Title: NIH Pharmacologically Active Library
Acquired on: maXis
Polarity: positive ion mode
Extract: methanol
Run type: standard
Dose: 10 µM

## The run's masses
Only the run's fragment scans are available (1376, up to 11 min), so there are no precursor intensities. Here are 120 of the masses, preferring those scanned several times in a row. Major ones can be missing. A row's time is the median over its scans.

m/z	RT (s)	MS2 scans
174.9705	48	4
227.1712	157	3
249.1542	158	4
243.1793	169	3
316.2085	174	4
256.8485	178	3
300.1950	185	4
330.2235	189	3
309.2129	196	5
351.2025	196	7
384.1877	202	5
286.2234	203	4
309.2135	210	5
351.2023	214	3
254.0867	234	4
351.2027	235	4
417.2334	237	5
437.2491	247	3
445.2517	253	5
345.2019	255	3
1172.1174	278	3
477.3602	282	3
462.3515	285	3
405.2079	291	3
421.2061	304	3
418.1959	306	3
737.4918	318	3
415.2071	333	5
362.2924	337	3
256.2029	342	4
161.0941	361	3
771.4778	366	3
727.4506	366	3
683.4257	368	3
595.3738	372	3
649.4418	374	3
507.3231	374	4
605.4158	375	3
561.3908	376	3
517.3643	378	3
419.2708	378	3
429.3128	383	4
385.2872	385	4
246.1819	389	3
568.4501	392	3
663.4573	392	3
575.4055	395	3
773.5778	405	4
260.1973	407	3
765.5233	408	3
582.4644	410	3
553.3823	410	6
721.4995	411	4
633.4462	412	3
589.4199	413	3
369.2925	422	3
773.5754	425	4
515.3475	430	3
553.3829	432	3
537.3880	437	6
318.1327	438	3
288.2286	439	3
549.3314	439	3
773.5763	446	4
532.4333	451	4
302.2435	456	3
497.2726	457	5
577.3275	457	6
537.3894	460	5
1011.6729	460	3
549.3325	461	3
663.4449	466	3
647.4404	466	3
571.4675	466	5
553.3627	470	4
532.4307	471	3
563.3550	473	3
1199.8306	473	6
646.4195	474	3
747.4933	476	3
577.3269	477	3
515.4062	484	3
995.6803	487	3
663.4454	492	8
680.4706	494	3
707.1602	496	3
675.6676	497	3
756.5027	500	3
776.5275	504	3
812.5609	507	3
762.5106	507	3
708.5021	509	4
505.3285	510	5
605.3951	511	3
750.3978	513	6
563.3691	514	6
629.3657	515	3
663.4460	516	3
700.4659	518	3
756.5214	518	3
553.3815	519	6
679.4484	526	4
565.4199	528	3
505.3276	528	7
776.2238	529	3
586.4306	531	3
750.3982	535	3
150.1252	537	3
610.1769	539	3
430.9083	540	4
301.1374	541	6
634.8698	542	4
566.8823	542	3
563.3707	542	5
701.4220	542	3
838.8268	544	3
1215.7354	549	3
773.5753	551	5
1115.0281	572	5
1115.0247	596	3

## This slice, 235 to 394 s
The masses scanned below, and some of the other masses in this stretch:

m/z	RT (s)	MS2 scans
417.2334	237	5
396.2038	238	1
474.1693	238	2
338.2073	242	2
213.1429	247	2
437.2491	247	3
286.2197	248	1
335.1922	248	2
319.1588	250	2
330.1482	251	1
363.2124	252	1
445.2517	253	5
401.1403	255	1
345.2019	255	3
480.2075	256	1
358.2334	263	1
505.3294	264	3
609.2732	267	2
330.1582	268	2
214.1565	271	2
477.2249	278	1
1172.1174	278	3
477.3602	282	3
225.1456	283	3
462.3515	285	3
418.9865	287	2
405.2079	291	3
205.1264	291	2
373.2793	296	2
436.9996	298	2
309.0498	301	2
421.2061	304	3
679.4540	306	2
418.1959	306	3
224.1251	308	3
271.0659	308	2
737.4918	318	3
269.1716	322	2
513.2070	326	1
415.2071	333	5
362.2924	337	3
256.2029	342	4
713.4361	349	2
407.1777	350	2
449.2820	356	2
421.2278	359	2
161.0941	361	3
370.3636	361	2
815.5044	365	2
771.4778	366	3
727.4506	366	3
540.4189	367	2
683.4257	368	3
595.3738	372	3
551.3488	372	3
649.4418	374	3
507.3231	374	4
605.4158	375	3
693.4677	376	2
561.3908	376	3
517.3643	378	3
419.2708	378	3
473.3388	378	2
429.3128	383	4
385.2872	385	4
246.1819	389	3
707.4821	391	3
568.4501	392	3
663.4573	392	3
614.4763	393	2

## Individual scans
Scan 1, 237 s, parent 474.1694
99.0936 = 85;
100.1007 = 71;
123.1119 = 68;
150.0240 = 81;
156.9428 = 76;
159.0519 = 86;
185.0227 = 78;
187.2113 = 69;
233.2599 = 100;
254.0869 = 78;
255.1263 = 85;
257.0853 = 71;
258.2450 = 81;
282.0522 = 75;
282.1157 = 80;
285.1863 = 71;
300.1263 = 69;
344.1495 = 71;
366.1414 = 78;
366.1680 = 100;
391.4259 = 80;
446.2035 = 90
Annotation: Best ion formula, uncertain: C28H28NO4S+. A better scan would help confirm this.

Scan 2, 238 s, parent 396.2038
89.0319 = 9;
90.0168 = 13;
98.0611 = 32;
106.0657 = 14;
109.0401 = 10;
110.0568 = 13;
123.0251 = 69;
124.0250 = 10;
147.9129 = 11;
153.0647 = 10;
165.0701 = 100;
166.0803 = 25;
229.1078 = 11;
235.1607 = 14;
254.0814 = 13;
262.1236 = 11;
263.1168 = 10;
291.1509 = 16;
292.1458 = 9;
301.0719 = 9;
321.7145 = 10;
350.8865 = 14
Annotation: [M+H]+ of C23H26FN3O2; best candidate, uncertain: Spiperone, O=C(CCCN1CCC2(CC1)C(=O)NCN2c1ccccc1)c1ccc(F)cc1.
Fragment ions: 98.0611: C5H8NO+ | 123.0251: C7H4FO+ | 153.0647: C7H9N2O2+ | 235.1607: C14H20FN2+ loss of C9H7NO2
Chance of each structure for C23H26FN3O2 [M+H]+: Spiperone, O=C(CCCN1CCC2(CC1)C(=O)NCN2c1ccccc1)c1ccc(F)cc1 (62%) | not listed (38%)

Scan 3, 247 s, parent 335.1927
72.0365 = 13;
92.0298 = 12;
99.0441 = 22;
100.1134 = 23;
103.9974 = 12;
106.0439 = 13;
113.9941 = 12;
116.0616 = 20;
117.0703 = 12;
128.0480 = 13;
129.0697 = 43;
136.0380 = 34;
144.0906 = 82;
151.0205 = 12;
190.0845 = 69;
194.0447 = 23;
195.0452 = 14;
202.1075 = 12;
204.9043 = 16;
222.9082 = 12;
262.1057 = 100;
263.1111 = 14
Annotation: [M+H]+ of C18H26N2O4; best candidate, uncertain: Nitrocaramiphen, CCN(CC)CCOC(=O)C1(c2ccc([N+](=O)[O-])cc2)CCCC1.
Fragment ions: 99.0441: C5H7O2+ | 100.1134: C6H14N+ | 103.9974: C2H2NO4+ | 117.0703: C9H9+ | 128.0480: C9H6N+ | 129.0697: C10H9+ | 136.0380: C7H6NO2+ loss of C11H21NO2 | 190.0845: C11H12NO2+ loss of C7H15NO2 | 194.0447: C9H8NO4+ loss of C9H19N | 202.1075: C9H16NO4+ loss of C9H11N | 262.1057: C14H16NO4+ loss of C4H11N
Chance of each structure for C18H26N2O4 [M+H]+: Nitrocaramiphen, CCN(CC)CCOC(=O)C1(c2ccc([N+](=O)[O-])cc2)CCCC1 (63%) | not listed (37%)

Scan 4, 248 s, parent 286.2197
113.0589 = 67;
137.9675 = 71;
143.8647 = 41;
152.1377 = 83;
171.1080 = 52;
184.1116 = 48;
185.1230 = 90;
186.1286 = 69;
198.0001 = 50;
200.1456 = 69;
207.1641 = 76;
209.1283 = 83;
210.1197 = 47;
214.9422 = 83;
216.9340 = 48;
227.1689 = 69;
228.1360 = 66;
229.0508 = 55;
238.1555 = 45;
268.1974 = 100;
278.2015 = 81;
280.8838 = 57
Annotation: Best ion formula, uncertain: C19H28NO+. A better scan would help confirm this. Much of the strong signal is not assigned to this ion.

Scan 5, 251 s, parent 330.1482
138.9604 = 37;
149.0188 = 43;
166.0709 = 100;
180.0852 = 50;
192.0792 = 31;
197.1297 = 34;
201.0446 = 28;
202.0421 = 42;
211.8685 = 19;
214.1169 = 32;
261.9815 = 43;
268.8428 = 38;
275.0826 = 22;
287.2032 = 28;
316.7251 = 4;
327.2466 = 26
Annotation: Best ion formula, uncertain: C19H21FNO3+. A better scan would help confirm this. Much of the strong signal is not assigned to this ion.

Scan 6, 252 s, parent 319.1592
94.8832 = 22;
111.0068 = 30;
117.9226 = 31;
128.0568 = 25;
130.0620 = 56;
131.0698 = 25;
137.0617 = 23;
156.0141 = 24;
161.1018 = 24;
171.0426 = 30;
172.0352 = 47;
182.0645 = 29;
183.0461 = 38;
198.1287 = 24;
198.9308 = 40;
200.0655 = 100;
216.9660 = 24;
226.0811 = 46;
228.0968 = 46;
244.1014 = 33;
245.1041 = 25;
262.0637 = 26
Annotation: [M+H]+ of C15H21F3N2O2; best candidate, uncertain: Fluvoxamine, COCCCCC(=NOCCN)c1ccc(C(F)(F)F)cc1.
Fragment ions: 111.0068: C3H2F3O+ | 172.0352: C8H5F3N+ loss of C7H17NO2 | 200.0655: C10H9F3N+ loss of C5H13NO2 | 226.0811: C12H11F3N+ | 228.0968: C12H13F3N+ loss of C3H9NO2
Chance of each structure for C15H21F3N2O2 [M+H]+: Fluvoxamine, COCCCCC(=NOCCN)c1ccc(C(F)(F)F)cc1 (56%) | not listed (44%)

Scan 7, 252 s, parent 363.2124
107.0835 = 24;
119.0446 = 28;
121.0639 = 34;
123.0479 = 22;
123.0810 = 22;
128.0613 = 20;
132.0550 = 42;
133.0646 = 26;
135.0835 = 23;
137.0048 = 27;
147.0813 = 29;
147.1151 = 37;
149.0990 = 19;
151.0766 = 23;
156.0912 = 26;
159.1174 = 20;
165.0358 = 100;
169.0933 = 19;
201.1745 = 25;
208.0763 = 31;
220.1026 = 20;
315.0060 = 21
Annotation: Best ion formula, uncertain: C19H32NaO5+. The call may need more than this one scan. Much of the strong signal is not assigned to this ion.

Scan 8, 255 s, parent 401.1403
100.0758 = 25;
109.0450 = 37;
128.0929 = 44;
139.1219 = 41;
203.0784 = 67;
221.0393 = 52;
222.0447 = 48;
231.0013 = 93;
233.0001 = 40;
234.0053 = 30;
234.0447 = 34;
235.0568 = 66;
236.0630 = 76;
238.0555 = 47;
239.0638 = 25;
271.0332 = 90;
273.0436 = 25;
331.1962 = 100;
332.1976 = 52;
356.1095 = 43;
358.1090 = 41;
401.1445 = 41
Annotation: [M+H]+ of C22H25ClN2OS; best candidate, uncertain: Zuclopenthixol, OCCN1CCN(CCC=C2c3ccccc3Sc3ccc(Cl)cc32)CC1.
Fragment ions: 100.0758: C5H10NO+ | 139.1219: C8H15N2+ | 221.0393: C15H9S+ loss of C7H17ClN2O | 231.0013: C13H8ClS+ loss of C9H18N2O | 235.0568: C16H11S+ loss of C6H15ClN2O | 271.0332: C16H12ClS+ loss of C6H14N2O | 401.1445: C22H26ClN2OS+ (precursor)
Chance of each structure for C22H25ClN2OS [M+H]+: Zuclopenthixol, OCCN1CCN(CCC=C2c3ccccc3Sc3ccc(Cl)cc32)CC1 (62%) | not listed (38%)

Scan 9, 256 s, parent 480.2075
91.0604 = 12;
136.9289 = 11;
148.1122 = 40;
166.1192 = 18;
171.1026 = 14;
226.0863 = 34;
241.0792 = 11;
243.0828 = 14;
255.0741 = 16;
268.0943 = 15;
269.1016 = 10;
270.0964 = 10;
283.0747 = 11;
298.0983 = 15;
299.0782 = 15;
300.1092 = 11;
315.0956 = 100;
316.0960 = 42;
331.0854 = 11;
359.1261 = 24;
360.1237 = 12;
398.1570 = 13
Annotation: [M+H]+ of C26H29N3O6; best candidate, uncertain: Nicardipine, COC(=O)C1=C(C)NC(C)=C(C(=O)OCCN(C)Cc2ccccc2)C1c1cccc([N+](=O)[O-])c1.
Fragment ions: 148.1122: C10H14N+ | 166.1192: C5H16N3O3+ | 171.1026: C9H15O3+ | 226.0863: C14H12NO2+ | 241.0792: C10H13N2O5+ | 243.0828: C11H15O6+ | 255.0741: C14H11N2O3+ | 269.1016: C13H17O6+ | 270.0964: C12H16NO6+ | 315.0956: C16H15N2O5+ loss of C10H15NO | 360.1237: C22H18NO4+ loss of C4H12N2O2 | 398.1570: C22H24NO6+ loss of C4H6N2
Chance of each structure for C26H29N3O6 [M+H]+: Nicardipine, COC(=O)C1=C(C)NC(C)=C(C(=O)OCCN(C)Cc2ccccc2)C1c1cccc([N+](=O)[O-])c1 (62%) | not listed (38%)

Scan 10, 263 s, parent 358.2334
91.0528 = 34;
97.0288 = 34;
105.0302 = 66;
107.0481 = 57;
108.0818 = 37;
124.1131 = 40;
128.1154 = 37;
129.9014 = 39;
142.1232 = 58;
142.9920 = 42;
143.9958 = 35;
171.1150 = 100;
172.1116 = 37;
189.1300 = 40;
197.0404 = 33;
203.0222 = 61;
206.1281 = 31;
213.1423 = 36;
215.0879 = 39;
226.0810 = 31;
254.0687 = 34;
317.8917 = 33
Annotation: [M+H]+ of C22H31NO3; best candidate, uncertain: oxybutynin, CCN(CC)CC#CCOC(=O)C(O)(c1ccccc1)C1CCCCC1. Much of the strong signal is not assigned to this ion.

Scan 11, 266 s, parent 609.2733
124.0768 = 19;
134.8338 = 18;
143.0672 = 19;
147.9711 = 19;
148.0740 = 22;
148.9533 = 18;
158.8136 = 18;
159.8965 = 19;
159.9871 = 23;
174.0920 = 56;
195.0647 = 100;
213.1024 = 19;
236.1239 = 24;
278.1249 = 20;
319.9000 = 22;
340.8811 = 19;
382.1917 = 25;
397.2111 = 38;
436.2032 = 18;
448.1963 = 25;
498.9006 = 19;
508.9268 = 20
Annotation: [M+H]+ of C33H40N2O9; best candidate, uncertain: Reserpine, COC(=O)C1C2CC3c4[nH]c5cc(OC)ccc5c4CCN3CC2CC(OC(=O)c2cc(OC)c(OC)c(OC)c2)C1OC.
Fragment ions: 124.0768: C7H10NO+ | 148.0740: C9H10NO+ | 159.9871: C4H2NO6+ | 174.0920: C11H12NO+ | 195.0647: C10H11O4+ | 213.1024: C13H13N2O+ | 448.1963: C23H30NO8+ loss of C10H11NO
Chance of each structure for C33H40N2O9 [M+H]+: Reserpine, COC(=O)C1C2CC3c4[nH]c5cc(OC)ccc5c4CCN3CC2CC(OC(=O)c2cc(OC)c(OC)c(OC)c2)C1OC (62%) | not listed (38%)

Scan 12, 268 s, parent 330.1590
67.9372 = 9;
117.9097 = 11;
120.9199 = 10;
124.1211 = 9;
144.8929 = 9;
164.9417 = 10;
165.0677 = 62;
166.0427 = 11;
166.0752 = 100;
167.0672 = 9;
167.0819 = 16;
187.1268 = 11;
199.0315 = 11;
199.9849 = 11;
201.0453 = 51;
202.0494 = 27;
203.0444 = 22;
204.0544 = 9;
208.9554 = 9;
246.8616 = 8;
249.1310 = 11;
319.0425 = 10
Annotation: [M+H]+ of C20H24ClNO; best candidate, uncertain: cloperastine, Clc1ccc(C(OCCN2CCCCC2)c2ccccc2)cc1.
Fragment ions: 165.0677: C13H9+ loss of C7H16ClNO | 166.0427: C9H9ClN+ loss of C11H16O | 199.0315: C13H8Cl+ loss of C7H17NO | 201.0453: C13H10Cl+ loss of C7H15NO
Chance of each structure for C20H24ClNO [M+H]+: cloperastine, Clc1ccc(C(OCCN2CCCCC2)c2ccccc2)cc1 (62%) | not listed (38%)

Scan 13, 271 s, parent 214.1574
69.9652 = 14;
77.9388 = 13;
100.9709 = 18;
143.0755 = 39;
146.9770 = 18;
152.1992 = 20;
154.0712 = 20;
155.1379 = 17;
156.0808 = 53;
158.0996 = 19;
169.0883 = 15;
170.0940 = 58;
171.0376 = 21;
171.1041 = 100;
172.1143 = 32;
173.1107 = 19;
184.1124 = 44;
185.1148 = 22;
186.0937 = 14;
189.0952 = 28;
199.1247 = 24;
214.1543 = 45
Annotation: Best ion formula, uncertain: C15H20N+. Much of the strong signal is not assigned to this ion.

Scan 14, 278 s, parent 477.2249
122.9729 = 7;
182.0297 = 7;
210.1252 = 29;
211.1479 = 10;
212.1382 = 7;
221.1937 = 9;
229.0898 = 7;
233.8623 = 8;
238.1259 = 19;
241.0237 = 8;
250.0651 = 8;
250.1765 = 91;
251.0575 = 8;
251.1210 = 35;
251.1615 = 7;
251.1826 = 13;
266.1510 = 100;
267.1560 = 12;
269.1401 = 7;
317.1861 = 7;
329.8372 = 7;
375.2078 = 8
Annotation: [M+H]+ of C29H33ClN2O2; best candidate, uncertain: Loperamide, CN(C)C(=O)C(CCN1CCC(O)(c2ccc(Cl)cc2)CC1)(c1ccccc1)c1ccccc1.
Fragment ions: 211.1479: C16H19+ | 250.1765: C15H24NO2+ | 251.1210: C15H20ClO+ | 266.1510: C18H20NO+ | 269.1401: C14H22ClN2O+ | 317.1861: C23H25O+ loss of C6H9ClN2O
Chance of each structure for C29H33ClN2O2 [M+H]+: Loperamide, CN(C)C(=O)C(CCN1CCC(O)(c2ccc(Cl)cc2)CC1)(c1ccccc1)c1ccccc1 (56%) | not listed (44%)

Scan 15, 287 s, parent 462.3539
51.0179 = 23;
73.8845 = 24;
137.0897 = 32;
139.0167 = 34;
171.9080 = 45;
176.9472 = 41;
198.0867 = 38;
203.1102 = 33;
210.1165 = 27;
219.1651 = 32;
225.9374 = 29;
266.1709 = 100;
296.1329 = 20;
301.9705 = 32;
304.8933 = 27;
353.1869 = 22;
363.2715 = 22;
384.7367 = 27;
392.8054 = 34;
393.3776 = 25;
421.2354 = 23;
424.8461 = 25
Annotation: Best ion formula, uncertain: C28H48NO4+. A better scan would help confirm this. Much of the strong signal is not assigned to this ion.

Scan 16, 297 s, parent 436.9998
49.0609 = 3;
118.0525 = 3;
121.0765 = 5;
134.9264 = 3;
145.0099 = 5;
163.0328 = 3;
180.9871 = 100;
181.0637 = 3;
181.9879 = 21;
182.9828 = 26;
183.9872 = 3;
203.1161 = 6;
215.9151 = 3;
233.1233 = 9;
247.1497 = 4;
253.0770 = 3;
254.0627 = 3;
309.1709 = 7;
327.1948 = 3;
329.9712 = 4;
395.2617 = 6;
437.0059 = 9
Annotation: Reads as inorganic or metal-containing ion.

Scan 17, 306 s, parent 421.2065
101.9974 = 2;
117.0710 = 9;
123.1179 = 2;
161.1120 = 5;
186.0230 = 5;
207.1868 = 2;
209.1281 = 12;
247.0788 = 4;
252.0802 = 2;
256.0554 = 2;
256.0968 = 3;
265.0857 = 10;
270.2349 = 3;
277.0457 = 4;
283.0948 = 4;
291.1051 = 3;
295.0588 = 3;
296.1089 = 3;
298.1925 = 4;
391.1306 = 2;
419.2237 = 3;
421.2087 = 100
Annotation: Best ion formula, uncertain: C23H30N2NaO4+. This ion alone may not settle the call.
Fragment ions: 117.0710: C9H9+ | 123.1179: C9H15+ | 207.1868: C13H23N2+ | 256.0554: C12H11NNaO4+ loss of C11H19N | 256.0968: C15H14NO3+ loss of C8H16NNaO | 277.0457: C15H10NaO4+ loss of C8H20N2 | 421.2087: C23H30N2NaO4+ (precursor)

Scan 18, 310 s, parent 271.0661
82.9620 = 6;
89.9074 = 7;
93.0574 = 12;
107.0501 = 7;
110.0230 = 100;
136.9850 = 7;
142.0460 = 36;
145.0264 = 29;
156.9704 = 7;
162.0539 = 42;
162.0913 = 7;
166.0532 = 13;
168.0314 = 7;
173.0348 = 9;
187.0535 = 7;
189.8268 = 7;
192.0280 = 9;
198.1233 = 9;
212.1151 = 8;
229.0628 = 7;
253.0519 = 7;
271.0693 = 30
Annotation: [M+H]+ of C12H9F3N2O2; best candidate, uncertain: leflunomide, Cc1oncc1C(=O)Nc1ccc(C(F)(F)F)cc1.
Fragment ions: 110.0230: C5H4NO2+ loss of C7H6F3N | 136.9850: C4F3O2+ loss of C8H10N2 | 173.0348: C9H5N2O2+ loss of C3H5F3 | 187.0535: C12H8FO+ loss of H2F2N2O | 192.0280: C7H5F3NO2+ loss of C5H5N | 271.0693: C12H10F3N2O2+ (precursor)
Chance of each structure for C12H9F3N2O2 [M+H]+: leflunomide, Cc1oncc1C(=O)Nc1ccc(C(F)(F)F)cc1 (62%) | not listed (38%)

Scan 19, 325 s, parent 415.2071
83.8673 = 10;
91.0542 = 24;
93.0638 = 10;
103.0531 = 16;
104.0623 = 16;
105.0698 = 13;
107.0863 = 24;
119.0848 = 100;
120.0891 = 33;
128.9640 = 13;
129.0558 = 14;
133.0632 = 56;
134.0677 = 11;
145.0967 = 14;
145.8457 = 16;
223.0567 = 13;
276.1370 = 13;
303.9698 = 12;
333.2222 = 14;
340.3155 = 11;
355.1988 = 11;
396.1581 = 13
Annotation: Best ion formula, uncertain: C22H32NaO6+.
Fragment ions: 91.0542: C7H7+ | 105.0698: C8H9+ | 107.0863: C8H11+ | 119.0848: C9H11+ | 129.0558: C6H9O3+ | 223.0567: C9H12NaO5+ loss of C13H20O

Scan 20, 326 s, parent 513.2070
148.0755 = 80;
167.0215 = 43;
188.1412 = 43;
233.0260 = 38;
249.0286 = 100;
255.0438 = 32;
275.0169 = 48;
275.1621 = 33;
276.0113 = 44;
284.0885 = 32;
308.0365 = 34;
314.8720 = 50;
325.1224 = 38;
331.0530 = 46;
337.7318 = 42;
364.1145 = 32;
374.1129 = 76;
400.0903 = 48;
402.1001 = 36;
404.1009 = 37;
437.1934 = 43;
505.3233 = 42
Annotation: Best ion formula, uncertain: C27H32F2NaO6+. This ion alone may not settle the call.

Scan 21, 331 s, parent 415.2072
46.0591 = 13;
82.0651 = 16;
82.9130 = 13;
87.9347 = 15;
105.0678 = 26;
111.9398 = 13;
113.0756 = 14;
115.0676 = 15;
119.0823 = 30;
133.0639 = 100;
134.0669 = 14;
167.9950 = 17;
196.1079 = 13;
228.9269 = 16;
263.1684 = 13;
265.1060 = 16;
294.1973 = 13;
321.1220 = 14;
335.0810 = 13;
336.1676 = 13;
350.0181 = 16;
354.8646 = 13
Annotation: Best ion formula, uncertain: C22H32NaO6+. A better scan would help confirm this.

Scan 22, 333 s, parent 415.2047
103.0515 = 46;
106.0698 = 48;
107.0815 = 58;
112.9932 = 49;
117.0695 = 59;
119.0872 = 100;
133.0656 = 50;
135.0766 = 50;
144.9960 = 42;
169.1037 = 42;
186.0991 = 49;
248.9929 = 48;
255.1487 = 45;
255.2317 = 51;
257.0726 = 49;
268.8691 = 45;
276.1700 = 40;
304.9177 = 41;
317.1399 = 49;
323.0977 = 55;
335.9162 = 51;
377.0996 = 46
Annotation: Best ion formula, uncertain: C26H27N2O3+. A better scan would help confirm this. Much of the strong signal is not assigned to this ion.

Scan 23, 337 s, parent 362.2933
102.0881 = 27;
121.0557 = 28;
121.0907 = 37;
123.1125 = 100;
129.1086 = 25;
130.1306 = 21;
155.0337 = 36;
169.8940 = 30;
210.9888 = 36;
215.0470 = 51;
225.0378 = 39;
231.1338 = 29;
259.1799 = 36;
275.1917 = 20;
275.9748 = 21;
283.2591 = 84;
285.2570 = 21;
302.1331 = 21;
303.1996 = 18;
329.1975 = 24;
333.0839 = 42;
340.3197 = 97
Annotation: Best ion formula, uncertain: C19H40NO5+. A better scan would help confirm this. Much of the strong signal is not assigned to this ion.

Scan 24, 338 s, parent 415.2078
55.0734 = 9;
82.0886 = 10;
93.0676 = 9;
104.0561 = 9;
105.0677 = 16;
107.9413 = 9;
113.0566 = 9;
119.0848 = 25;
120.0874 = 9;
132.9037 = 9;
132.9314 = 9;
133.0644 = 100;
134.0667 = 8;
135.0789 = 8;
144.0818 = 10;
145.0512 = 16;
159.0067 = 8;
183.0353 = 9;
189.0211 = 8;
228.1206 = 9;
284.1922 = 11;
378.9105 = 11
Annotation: Ion C22H32NaO6+, likely [M+Na]+ of C22H32O6; structure open. A better scan would help confirm this.
Fragment ions: 113.0566: C4H10NaO2+ | 119.0848: C9H11+ | 133.0644: C9H9O+
Chance of each structure for C22H32O6 [M+Na]+: CC(=O)OCC(=CC(=O)O)CCC1C(C=O)=CC(O)C2C(C)(C)CCCC12C (21%) | not listed (79%)

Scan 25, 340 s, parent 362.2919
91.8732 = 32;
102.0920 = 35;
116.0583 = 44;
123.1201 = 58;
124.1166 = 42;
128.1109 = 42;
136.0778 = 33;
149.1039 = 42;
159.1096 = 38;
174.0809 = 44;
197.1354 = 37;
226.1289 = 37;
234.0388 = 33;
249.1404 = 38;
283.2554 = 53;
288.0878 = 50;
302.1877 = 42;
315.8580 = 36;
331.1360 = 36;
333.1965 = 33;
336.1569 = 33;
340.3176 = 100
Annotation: Best ion formula, uncertain: C19H40NO5+. A better scan would help confirm this. Much of the strong signal is not assigned to this ion.

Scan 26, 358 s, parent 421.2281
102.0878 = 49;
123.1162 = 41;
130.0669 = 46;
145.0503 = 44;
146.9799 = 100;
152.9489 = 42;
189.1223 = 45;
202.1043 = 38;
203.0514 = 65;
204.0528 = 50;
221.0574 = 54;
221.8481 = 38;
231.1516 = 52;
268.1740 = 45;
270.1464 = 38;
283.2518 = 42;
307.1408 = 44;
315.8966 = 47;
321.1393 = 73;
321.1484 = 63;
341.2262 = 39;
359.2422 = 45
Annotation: [M+Na]+ of C18H39O7P; best candidate, uncertain: Tri(butoxyethyl)phosphate, CCCCOCCOP(=O)(OCCOCCCC)OCCOCCCC.

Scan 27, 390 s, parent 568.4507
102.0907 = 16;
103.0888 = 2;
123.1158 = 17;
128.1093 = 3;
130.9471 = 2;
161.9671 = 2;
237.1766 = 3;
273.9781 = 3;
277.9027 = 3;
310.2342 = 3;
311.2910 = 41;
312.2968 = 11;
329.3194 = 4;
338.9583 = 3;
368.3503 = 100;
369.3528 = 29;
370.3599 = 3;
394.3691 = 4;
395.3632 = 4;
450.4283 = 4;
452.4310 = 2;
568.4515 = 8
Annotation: Ion C33H62NO6+, likely [M+H]+ of C33H61NO6; structure open.
Fragment ions: 102.0907: C5H12NO+ | 123.1158: C9H15+ | 311.2910: C20H39O2+ | 368.3503: C23H46NO2+ | 568.4515: C33H62NO6+ (precursor)
Chance of each structure for C33H61NO6 [M+H]+: CCCCCCCCCCCCCCCCCC(=O)OCCN1C(C)(C)CC(OC(=O)CCC(=O)O)CC1(C)C (in silico) (21%) | not listed (79%)

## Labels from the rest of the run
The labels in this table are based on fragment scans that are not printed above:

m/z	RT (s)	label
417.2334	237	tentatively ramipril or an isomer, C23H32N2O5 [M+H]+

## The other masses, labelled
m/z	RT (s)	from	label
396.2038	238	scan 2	tentatively Spiperone, C23H26FN3O2 [M+H]+
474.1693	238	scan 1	tentatively C28H28NO4S+
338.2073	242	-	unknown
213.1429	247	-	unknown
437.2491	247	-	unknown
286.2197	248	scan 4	tentatively C19H28NO+ (the spectrum may be mixed)
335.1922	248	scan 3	tentatively Nitrocaramiphen, C18H26N2O4 [M+H]+
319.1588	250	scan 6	tentatively Fluvoxamine, C15H21F3N2O2 [M+H]+
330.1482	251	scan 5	tentatively C19H21FNO3+ (the spectrum may be mixed)
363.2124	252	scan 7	tentatively C19H32NaO5+ (the spectrum may be mixed)
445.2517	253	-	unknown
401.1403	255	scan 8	tentatively Zuclopenthixol, C22H25ClN2OS [M+H]+
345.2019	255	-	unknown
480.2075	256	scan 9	tentatively Nicardipine, C26H29N3O6 [M+H]+
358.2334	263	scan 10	tentatively oxybutynin, C22H31NO3 [M+H]+ (the spectrum may be mixed)
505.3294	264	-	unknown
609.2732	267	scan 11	tentatively Reserpine, C33H40N2O9 [M+H]+, often an added standard
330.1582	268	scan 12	tentatively cloperastine, C20H24ClNO [M+H]+
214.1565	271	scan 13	tentatively C15H20N+ (the spectrum may be mixed)
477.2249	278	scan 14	tentatively Loperamide, C29H33ClN2O2 [M+H]+
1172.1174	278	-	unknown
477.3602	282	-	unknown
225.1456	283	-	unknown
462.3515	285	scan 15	tentatively C28H48NO4+ (the spectrum may be mixed)
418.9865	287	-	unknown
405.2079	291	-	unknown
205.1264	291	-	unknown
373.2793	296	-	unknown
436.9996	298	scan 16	probably an inorganic or metal-containing ion
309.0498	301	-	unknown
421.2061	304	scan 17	tentatively C23H30N2NaO4+
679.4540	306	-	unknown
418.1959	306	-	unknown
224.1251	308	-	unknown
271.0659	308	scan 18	tentatively leflunomide, C12H9F3N2O2 [M+H]+
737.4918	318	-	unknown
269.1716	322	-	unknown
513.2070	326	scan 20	tentatively C27H32F2NaO6+
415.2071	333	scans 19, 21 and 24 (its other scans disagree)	probably C22H32O6 [M+Na]+
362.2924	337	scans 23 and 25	tentatively C19H40NO5+ (the spectrum may be mixed)
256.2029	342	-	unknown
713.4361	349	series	probably an ethoxylated polymer, one of a series 44.026 Da apart in neutral mass
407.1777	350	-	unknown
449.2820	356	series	probably an ethoxylated polymer, one of a series 44.026 Da apart in neutral mass
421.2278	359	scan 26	tentatively Tri(butoxyethyl)phosphate, C18H39O7P [M+Na]+, usually a lab contaminant
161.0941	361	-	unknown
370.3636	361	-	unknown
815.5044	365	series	probably an ethoxylated polymer, one of a series 44.026 Da apart in neutral mass
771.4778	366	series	probably an ethoxylated polymer, one of a series 44.026 Da apart in neutral mass
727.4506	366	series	probably an ethoxylated polymer, one of a series 44.026 Da apart in neutral mass
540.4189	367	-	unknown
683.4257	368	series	probably an ethoxylated polymer, one of a series 44.026 Da apart in neutral mass
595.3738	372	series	probably an ethoxylated polymer, one of a series 44.026 Da apart in neutral mass
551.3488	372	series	probably an ethoxylated polymer, one of a series 44.026 Da apart in neutral mass
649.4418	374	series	probably an ethoxylated polymer, one of a series 44.026 Da apart in neutral mass
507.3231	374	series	probably an ethoxylated polymer, one of a series 44.026 Da apart in neutral mass
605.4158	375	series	probably an ethoxylated polymer, one of a series 44.026 Da apart in neutral mass
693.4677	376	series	probably an ethoxylated polymer, one of a series 44.026 Da apart in neutral mass
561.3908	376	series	probably an ethoxylated polymer, one of a series 44.026 Da apart in neutral mass
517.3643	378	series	probably an ethoxylated polymer, one of a series 44.026 Da apart in neutral mass
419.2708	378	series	probably an ethoxylated polymer, one of a series 44.026 Da apart in neutral mass
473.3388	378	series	probably an ethoxylated polymer, one of a series 44.026 Da apart in neutral mass
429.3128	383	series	probably an ethoxylated polymer, one of a series 44.026 Da apart in neutral mass
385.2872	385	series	probably an ethoxylated polymer, one of a series 44.026 Da apart in neutral mass
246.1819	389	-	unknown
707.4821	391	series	probably an ethoxylated polymer, one of a series 44.026 Da apart in neutral mass
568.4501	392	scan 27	probably C33H61NO6 [M+H]+
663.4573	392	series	probably an ethoxylated polymer, one of a series 44.026 Da apart in neutral mass
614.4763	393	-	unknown